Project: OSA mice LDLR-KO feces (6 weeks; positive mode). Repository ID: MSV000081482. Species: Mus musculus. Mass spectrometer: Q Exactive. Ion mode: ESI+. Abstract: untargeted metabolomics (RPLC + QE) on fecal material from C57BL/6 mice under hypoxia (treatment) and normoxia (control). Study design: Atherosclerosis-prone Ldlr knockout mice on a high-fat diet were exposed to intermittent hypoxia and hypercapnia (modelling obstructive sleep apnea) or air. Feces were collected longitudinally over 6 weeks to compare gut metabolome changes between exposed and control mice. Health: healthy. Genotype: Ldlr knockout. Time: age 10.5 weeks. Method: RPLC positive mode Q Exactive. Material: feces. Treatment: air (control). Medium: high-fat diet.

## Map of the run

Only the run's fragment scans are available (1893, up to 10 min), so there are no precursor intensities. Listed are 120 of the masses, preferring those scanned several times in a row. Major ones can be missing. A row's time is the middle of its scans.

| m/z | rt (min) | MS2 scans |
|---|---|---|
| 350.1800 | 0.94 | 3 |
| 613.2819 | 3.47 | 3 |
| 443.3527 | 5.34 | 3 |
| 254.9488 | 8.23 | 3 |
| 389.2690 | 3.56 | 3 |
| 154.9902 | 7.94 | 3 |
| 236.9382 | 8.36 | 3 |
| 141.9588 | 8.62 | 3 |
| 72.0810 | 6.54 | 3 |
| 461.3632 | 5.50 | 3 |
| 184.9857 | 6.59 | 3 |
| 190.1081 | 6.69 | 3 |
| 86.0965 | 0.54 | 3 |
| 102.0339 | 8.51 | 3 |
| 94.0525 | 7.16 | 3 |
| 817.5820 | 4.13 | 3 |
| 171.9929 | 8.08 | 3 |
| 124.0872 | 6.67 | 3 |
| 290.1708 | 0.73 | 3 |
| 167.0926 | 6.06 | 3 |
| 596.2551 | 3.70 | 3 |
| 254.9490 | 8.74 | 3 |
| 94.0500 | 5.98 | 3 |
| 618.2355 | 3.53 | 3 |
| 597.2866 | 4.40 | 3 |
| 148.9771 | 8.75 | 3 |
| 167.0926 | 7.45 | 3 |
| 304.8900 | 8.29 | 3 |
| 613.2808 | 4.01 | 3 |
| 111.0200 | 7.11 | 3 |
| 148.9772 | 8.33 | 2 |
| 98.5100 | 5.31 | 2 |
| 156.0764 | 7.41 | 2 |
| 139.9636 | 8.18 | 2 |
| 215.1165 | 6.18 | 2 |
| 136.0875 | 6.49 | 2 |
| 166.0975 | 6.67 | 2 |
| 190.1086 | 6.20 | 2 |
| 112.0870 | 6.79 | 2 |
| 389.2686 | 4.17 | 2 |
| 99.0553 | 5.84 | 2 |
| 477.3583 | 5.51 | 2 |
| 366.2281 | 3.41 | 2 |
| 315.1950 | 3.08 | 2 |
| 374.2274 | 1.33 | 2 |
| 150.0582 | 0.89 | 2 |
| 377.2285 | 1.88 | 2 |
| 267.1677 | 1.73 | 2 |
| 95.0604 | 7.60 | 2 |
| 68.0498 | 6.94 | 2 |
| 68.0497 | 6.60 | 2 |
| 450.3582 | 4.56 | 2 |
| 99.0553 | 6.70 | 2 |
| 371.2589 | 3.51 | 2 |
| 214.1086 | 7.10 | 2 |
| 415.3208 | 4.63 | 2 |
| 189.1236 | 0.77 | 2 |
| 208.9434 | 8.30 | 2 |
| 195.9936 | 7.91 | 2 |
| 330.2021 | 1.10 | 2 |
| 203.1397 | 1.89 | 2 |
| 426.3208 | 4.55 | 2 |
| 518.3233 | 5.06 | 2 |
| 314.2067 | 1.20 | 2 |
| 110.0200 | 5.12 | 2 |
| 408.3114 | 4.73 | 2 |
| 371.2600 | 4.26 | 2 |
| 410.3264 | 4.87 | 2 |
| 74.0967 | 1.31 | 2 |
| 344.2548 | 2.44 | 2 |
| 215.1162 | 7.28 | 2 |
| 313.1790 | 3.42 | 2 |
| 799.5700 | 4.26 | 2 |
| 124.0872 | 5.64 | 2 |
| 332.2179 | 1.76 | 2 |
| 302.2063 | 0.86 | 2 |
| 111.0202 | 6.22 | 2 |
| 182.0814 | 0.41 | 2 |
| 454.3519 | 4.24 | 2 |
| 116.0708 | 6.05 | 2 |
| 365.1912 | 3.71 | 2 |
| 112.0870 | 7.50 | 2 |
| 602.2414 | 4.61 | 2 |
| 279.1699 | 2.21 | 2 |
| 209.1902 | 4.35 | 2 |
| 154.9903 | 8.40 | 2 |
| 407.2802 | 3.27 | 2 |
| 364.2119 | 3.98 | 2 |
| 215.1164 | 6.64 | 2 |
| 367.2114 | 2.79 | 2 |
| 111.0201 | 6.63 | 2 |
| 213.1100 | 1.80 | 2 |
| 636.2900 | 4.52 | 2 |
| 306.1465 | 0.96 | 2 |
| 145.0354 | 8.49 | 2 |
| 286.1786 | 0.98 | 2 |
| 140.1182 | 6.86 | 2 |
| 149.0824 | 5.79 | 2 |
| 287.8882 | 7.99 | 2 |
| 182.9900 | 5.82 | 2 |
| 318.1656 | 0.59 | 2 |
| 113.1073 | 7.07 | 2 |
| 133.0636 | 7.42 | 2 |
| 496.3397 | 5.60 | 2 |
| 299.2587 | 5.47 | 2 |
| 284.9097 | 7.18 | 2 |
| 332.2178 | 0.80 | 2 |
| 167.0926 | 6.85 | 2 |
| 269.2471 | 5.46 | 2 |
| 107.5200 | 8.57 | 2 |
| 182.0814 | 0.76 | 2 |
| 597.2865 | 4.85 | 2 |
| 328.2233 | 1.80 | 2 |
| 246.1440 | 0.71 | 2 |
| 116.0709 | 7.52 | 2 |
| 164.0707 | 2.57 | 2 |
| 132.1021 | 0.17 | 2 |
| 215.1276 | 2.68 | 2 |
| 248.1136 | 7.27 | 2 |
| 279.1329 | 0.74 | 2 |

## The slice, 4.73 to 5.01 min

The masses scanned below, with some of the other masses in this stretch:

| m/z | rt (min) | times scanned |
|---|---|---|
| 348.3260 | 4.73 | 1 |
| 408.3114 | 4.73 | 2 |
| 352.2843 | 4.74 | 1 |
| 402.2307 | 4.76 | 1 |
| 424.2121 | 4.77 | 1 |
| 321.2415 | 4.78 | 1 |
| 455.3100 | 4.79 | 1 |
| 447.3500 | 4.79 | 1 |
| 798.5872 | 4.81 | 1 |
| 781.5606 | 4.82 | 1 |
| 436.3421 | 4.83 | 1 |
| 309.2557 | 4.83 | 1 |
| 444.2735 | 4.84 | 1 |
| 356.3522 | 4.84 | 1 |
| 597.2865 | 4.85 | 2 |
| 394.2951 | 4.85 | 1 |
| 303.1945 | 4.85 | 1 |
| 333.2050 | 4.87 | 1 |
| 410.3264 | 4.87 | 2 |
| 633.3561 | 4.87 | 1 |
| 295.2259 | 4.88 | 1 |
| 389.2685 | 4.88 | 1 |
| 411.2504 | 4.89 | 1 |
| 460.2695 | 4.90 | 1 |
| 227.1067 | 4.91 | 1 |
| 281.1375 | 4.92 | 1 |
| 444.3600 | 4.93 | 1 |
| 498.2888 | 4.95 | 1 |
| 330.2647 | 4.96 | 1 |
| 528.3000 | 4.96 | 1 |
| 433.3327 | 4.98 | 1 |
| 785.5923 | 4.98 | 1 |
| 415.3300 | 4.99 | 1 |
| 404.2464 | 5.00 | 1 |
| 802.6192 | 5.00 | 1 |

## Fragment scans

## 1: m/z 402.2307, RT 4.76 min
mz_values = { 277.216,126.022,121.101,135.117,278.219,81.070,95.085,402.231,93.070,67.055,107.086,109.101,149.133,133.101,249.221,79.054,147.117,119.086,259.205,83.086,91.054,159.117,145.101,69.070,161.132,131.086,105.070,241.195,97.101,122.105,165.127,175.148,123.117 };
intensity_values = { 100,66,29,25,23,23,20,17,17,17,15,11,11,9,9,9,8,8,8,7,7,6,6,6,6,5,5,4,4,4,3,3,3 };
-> A weak lead: FA 18:3;O amide of taurine, C20H35NO5S, [M+H]+. Estimated probability 0.62.
Peaks: 402.231 = precursor | 277.216 = C18H29O2+ | 259.205 = C18H27O+ | 249.221 = C17H29O+ | 241.195 = C18H25+ | 161.132 = C12H17+ | 159.117 = C12H15+ | 149.133 = C11H17+ | 147.117 = C11H15+ | 145.101 = C11H13+ | 135.117 = C10H15+ | 133.101 = C10H13+ | 131.086 = C10H11+ | 126.022 = C2H8NO3S+ | 121.101 = C9H13+ | 119.086 = C9H11+ | 109.101 = C8H13+ | 107.086 = C8H11+ | 105.070 = C8H9+ | 95.085 = C7H11+ | 93.070 = C7H9+ | 91.054 = C7H7+ | 83.086 = C6H11+ | 81.070 = C6H9+ | 79.054 = C6H7+ | 69.070 = C5H9+ | 67.055 = C5H7+

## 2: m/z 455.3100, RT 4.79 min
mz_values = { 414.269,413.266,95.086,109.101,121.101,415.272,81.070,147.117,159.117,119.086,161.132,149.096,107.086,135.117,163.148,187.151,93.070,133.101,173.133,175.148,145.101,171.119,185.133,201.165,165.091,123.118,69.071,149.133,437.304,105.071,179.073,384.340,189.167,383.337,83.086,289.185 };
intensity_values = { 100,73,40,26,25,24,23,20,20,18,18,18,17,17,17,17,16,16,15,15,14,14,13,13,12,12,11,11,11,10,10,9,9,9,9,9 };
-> Small ions: 173.133 C13H17+, 163.148 C12H19+, 161.132 C12H17+, 159.117 C12H15+, 149.133 C11H17+, 147.117 C11H15+, 145.101 C11H13+, 135.117 C10H15+, 133.101 C10H13+, 121.101 C9H13+, 119.086 C9H11+, 109.101 C8H13+, 107.086 C8H11+, 105.071 C8H9+, 95.086 C7H11+, 93.070 C7H9+, 83.086 C6H11+, 81.070 C6H9+, 69.071 C5H9+. No confident formula. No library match.

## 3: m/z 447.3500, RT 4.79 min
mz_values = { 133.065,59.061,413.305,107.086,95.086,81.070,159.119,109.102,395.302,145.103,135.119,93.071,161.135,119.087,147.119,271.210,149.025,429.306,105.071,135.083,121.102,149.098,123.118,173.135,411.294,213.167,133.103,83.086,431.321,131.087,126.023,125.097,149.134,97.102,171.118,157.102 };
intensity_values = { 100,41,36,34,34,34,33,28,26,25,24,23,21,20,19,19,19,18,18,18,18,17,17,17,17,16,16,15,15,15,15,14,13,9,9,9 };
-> Best ion formula, uncertain: C28H47O4+. A better scan would help confirm this.

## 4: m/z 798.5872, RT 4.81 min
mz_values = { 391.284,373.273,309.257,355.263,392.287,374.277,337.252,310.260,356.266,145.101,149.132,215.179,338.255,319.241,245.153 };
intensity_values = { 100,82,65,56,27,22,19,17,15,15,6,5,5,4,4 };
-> [2M+NH4]+ of C24H38O4; probably 12-Ketolithocholic acid, CC(CCC(=O)O)C1CCC2C3CCC4CC(O)CCC4(C)C3CC(=O)C12C or a near isomer. Estimated probability 0.77. Class: Steroids and steroid derivatives. This ion alone may not settle the call.
Peaks: 391.284 = C24H39O4+ | 373.273 = C24H37O3+ | 355.263 = C24H35O2+ | 337.252 = C24H33O+ | 319.241 = C24H31+ | 309.257 = C23H33+ | 215.179 = C16H23+ | 149.132 = C11H17+ | 145.101 = C11H13+

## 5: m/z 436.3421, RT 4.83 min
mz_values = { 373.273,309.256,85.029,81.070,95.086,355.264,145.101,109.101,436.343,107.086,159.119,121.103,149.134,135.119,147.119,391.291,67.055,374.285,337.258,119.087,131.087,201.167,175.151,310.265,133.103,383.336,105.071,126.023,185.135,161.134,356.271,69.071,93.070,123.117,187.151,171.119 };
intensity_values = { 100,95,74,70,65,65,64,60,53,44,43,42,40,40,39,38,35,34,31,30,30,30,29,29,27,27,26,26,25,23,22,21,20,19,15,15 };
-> C26H46NO4+; most likely C26H42O4 as [M+NH4]+. No structure assigned. Estimated probability 0.78. Class: Steroids and steroid derivatives.
Chance of each structure for C26H42O4 [M+NH4]+: CCOC(=O)CCC(C)C1CCC2C3CCC4CC(O)CCC4(C)C3CC(=O)C12C (in silico) 15% | COC(=O)CCC(C)C1CCC2C3CCC4CC(OC)CCC4(C)C3CC(=O)C12C 5% | not listed 80%
Peaks: 436.343 = precursor | 374.285 = C24H38O3+• | 373.273 = C24H37O3+ | 356.271 = C24H36O2+• | 355.264 = C24H35O2+ | 310.265 = C23H34+• | 309.256 = C23H33+ | 145.101 = C11H13+ | 123.117 = C9H15+ | 109.101 = C8H13+ | 107.086 = C8H11+ | 105.071 = C8H9+ | 95.086 = C7H11+ | 93.070 = C7H9+ | 85.029 = C4H5O2+ | 81.070 = C6H9+ | 69.071 = C5H9+ | 67.055 = C5H7+

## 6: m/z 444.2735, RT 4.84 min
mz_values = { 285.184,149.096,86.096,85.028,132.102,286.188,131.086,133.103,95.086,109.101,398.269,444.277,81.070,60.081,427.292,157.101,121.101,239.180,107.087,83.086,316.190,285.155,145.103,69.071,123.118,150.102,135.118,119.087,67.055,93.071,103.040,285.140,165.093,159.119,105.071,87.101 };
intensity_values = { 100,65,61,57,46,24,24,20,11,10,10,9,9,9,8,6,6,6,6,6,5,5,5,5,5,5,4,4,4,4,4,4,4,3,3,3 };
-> C26H38NO5+; most likely C26H37NO5 as [M+H]+. No structure assigned. A better scan would help confirm this. Estimated probability 0.78.
Peaks: 444.277 = precursor | 398.269 = C25H36NO3+ loss of CH2O2 | 316.190 = C19H26NO3+ | 285.184 = C19H25O2+ | 239.180 = C18H23+ | 157.101 = C12H13+ | 149.096 = C10H13O+ | 132.102 = C6H14NO2+ | 131.086 = C10H11+ | 121.101 = C9H13+ | 109.101 = C8H13+ | 107.087 = C8H11+ | 95.086 = C7H11+ | 93.071 = C7H9+ | 86.096 = C5H12N+ | 85.028 = C4H5O2+ | 83.086 = C6H11+ | 81.070 = C6H9+ | 69.071 = C5H9+ | 67.055 = C5H7+ | 60.081 = C3H10N+

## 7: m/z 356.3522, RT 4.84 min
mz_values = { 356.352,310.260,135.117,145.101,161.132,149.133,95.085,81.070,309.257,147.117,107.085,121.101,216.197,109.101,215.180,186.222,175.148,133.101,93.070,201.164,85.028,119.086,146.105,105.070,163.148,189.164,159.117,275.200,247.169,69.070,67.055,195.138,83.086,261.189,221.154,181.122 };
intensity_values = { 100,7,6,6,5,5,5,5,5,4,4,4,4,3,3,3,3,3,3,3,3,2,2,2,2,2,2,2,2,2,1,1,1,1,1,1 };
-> Best ion formula, uncertain: C22H46NO2+. Estimated probability 0.52.
Peaks: 356.352 = precursor | 216.197 = C12H26NO2+ | 189.164 = C14H21+ | 186.222 = C12H28N+ | 175.148 = C13H19+ | 163.148 = C12H19+ | 161.132 = C12H17+ | 149.133 = C11H17+ | 147.117 = C11H15+ | 135.117 = C10H15+ | 133.101 = C10H13+ | 121.101 = C9H13+ | 119.086 = C9H11+ | 109.101 = C8H13+ | 107.085 = C8H11+ | 105.070 = C8H9+ | 95.085 = C7H11+ | 93.070 = C7H9+ | 85.028 = C4H5O2+ | 83.086 = C6H11+ | 81.070 = C6H9+ | 69.070 = C5H9+ | 67.055 = C5H7+

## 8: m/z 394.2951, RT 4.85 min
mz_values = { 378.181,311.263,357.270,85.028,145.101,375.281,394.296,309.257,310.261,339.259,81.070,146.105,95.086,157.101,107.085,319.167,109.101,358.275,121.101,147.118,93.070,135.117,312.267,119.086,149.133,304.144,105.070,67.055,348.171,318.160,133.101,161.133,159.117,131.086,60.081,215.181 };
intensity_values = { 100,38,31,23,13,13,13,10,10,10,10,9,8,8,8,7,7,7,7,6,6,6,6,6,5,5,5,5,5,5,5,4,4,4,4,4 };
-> The ion is C23H40NO4+. A better scan would help confirm this. Much of the strong signal is not assigned to this ion.

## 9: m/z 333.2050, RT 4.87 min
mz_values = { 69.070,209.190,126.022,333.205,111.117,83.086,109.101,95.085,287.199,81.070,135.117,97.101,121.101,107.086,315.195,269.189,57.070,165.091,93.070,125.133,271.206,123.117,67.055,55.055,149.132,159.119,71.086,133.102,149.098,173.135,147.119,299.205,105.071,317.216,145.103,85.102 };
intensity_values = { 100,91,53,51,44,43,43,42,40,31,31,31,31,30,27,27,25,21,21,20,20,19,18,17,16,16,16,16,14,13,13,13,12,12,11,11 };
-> C20H29O4+; most likely C20H28O4 as [M+H]+. No structure assigned. Estimated probability 0.85.
Chance of each structure for C20H28O4 [M+H]+: Gibberellin A12, C=C1CC23CC1CCC2C1(C)CCCC(C)(C(=O)O)C1C3C(=O)O 19% | not listed 81%
Peaks: 333.205 = precursor | 315.195 = C20H27O3+ loss of H2O | 287.199 = C19H27O2+ loss of CH2O2 | 271.206 = C19H27O+ loss of CH2O3 | 269.189 = C19H25O+ loss of CH2O2 + H2O | 209.190 = C14H25O+ | 165.091 = C10H13O2+ | 149.132 = C11H17+ | 135.117 = C10H15+ | 133.102 = C10H13+ | 125.133 = C9H17+ | 123.117 = C9H15+ | 121.101 = C9H13+ | 111.117 = C8H15+ | 109.101 = C8H13+ | 107.086 = C8H11+ | 105.071 = C8H9+ | 97.101 = C7H13+ | 95.085 = C7H11+ | 93.070 = C7H9+ | 85.102 = C6H13+ | 83.086 = C6H11+ | 81.070 = C6H9+ | 71.086 = C5H11+ | 69.070 = C5H9+ | 67.055 = C5H7+ | 57.070 = C4H9+ | 55.055 = C4H7+

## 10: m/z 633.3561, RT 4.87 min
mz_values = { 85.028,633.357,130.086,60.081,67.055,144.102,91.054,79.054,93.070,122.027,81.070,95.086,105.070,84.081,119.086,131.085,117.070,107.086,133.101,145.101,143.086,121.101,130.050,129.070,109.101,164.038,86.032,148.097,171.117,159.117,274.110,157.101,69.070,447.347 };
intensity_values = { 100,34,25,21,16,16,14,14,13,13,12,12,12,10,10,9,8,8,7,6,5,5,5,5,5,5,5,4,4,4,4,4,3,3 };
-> Small ions: 145.101 C11H13+, 143.086 C11H11+, 133.101 C10H13+, 131.085 C10H11+, 121.101 C9H13+, 119.086 C9H11+, 117.070 C9H9+, 107.086 C8H11+, 105.070 C8H9+, 95.086 C7H11+, 93.070 C7H9+, 91.054 C7H7+, 85.028 C4H5O2+, 84.081 C5H10N+, 81.070 C6H9+, 79.054 C6H7+, 67.055 C5H7+, 60.081 C3H10N+. Commonly read as 85.028 (the acylcarnitine marker), though other structures fit. No confident formula. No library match.

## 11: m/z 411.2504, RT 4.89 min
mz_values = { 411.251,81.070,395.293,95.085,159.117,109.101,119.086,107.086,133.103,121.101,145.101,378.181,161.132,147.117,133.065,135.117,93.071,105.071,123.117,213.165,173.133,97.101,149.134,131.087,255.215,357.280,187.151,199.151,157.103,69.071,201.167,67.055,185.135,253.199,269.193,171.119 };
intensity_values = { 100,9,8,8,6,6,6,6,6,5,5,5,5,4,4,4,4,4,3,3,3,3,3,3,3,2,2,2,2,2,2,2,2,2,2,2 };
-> C24H36NaO4+; most likely C24H36O4 as [M+Na]+. No structure assigned. Estimated probability 0.76.
Peaks: 411.251 = precursor | 213.165 = C16H21+ | 173.133 = C13H17+ | 161.132 = C12H17+ | 159.117 = C12H15+ | 147.117 = C11H15+ | 145.101 = C11H13+ | 135.117 = C10H15+ | 133.065 = C9H9O+ | 123.117 = C9H15+ | 121.101 = C9H13+ | 119.086 = C9H11+ | 109.101 = C8H13+ | 107.086 = C8H11+ | 105.071 = C8H9+ | 97.101 = C7H13+ | 95.085 = C7H11+ | 93.071 = C7H9+ | 81.070 = C6H9+ | 69.071 = C5H9+ | 67.055 = C5H7+

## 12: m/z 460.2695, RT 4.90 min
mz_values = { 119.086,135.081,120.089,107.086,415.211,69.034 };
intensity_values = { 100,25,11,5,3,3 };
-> Small ions: 119.086 C9H11+. No confident formula. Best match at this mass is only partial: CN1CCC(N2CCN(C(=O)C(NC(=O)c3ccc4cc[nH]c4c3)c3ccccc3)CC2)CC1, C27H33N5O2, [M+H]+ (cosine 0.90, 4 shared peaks).

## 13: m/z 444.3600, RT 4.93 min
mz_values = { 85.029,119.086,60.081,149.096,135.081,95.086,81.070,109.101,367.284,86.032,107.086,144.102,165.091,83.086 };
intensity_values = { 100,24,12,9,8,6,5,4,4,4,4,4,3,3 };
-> Small ions: 119.086 C9H11+, 95.086 C7H11+, 85.029 C4H5O2+, 81.070 C6H9+, 60.081 C3H10N+. Commonly read as 85.029 (the acylcarnitine marker), though other structures fit. Candidate ion formulas, none certain: C25H51NO3P+, score 0.12. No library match.

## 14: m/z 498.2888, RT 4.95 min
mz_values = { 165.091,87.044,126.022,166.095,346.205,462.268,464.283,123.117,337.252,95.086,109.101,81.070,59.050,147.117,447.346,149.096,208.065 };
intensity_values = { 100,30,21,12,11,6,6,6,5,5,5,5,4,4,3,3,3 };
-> C26H44NO6S+; most likely C26H43NO6S as [M+H]+. No structure assigned. Estimated probability 0.84. Class: Prenol lipids.
Chance of each structure for C26H43NO6S [M+H]+: Cc1c(C)c2c(c(C)c1O)CCC(C)(CCCC(C)CCCC(C)C(=O)NCCS(=O)(=O)O)O2 (in silico) 15% | not listed 85%
Peaks: 462.268 = C26H40NO4S+ loss of 2 H2O | 346.205 = C17H32NO4S+ | 337.252 = C24H33O+ | 165.091 = C10H13O2+ | 126.022 = C2H8NO3S+ | 123.117 = C9H15+ | 109.101 = C8H13+ | 95.086 = C7H11+ | 87.044 = C4H7O2+ | 81.070 = C6H9+ | 59.050 = C3H7O+

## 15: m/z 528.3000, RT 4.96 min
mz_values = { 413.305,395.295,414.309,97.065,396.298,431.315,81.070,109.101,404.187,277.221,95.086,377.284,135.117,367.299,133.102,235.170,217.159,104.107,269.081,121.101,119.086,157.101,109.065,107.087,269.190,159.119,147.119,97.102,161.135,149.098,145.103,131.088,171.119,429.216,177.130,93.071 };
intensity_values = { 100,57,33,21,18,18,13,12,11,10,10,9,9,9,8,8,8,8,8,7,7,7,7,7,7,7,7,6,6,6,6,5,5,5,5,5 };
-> C27H46NO7S+; most likely C27H42O7S as [M+NH4]+. No structure assigned.

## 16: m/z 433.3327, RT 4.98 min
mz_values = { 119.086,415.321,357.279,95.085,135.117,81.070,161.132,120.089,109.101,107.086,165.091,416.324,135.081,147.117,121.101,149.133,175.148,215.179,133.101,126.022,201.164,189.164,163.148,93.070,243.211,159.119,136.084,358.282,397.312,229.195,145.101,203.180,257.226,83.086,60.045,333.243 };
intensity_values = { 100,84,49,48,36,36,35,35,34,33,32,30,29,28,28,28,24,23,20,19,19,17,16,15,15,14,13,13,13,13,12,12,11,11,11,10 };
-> Best ion formula, uncertain: C27H45O4+. A better scan would help confirm this. Estimated probability 0.84.
Peaks: 415.321 = C27H43O3+ loss of H2O | 397.312 = C27H41O2+ loss of 2 H2O | 357.279 = C24H37O2+ loss of C3H8O2 | 333.243 = C21H33O3+ | 257.226 = C19H29+ | 243.211 = C18H27+ | 229.195 = C17H25+ | 215.179 = C16H23+ | 203.180 = C15H23+ | 201.164 = C15H21+ | 189.164 = C14H21+ | 175.148 = C13H19+ | 165.091 = C10H13O2+ | 163.148 = C12H19+ | 161.132 = C12H17+ | 149.133 = C11H17+ | 147.117 = C11H15+ | 145.101 = C11H13+ | 135.117 = C10H15+ | 135.081 = C9H11O+ | 133.101 = C10H13+ | 121.101 = C9H13+ | 119.086 = C9H11+ | 109.101 = C8H13+ | 107.086 = C8H11+ | 95.085 = C7H11+ | 93.070 = C7H9+ | 83.086 = C6H11+ | 81.070 = C6H9+

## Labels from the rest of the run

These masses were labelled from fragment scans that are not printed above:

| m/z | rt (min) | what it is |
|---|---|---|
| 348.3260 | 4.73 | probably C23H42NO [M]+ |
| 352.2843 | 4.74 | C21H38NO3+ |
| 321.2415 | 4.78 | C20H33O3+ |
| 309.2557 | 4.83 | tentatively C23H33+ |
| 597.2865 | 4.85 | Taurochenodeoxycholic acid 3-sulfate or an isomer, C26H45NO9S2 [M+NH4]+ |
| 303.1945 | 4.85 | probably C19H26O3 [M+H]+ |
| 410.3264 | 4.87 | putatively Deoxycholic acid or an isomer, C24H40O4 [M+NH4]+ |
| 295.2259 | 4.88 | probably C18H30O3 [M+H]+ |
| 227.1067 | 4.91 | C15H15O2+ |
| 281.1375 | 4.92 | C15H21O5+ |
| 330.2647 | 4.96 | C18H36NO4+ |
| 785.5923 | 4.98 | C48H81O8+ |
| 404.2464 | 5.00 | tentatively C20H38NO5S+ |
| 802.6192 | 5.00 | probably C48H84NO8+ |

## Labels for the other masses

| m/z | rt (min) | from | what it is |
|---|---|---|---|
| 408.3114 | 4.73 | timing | probably [M+NH4]+ of the molecule that gives 798.5872 (likely 12-Ketolithocholic acid or an isomer) |
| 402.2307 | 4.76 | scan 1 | tentatively FA 18:3;O amide of taurine, C20H35NO5S [M+H]+ |
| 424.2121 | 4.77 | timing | probably [M+Na]+ of the molecule that gives 402.2307 (tentatively FA 18:3;O amide of taurine) |
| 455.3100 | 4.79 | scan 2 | unlabelled |
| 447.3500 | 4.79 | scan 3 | tentatively C28H47O4+ |
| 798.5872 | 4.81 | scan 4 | likely 12-Ketolithocholic acid or an isomer, C24H38O4 [2M+NH4]+ |
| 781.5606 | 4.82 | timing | probably [2M+H]+ of the molecule that gives 798.5872 (likely 12-Ketolithocholic acid or an isomer) |
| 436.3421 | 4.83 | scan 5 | probably C26H42O4 [M+NH4]+ |
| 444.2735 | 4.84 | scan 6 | probably C26H37NO5 [M+H]+ |
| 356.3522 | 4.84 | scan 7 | tentatively C22H46NO2+ |
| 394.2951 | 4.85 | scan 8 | probably C23H40NO4+ (the spectrum may be mixed) |
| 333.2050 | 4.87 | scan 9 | probably C20H28O4 [M+H]+ |
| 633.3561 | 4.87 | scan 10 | unlabelled |
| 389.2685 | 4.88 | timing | probably [M+H]+ of the molecule that gives 411.2504 (C24H36O4) |
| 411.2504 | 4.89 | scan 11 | probably C24H36O4 [M+Na]+ |
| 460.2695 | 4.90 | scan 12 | unlabelled |
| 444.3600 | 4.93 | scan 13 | unlabelled |
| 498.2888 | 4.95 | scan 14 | probably C26H43NO6S [M+H]+ |
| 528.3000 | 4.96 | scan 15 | probably C27H42O7S [M+NH4]+ |
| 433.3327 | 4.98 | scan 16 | tentatively C27H45O4+ |
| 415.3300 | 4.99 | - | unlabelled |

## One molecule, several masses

- At 4.76 min, 2 masses probably come from one molecule, tentatively FA 18:3;O amide of taurine (C20H35NO5S): 402.2307 [M+H]+ and 424.2121 [M+Na]+.
- At 4.81 min, 3 masses probably come from one molecule, likely 12-Ketolithocholic acid or an isomer (C24H38O4): 798.5872 [2M+NH4]+, 408.3114 [M+NH4]+ and 781.5606 [2M+H]+.
- At 4.89 min, 2 masses probably come from one molecule, C24H36O4: 411.2504 [M+Na]+ and 389.2685 [M+H]+.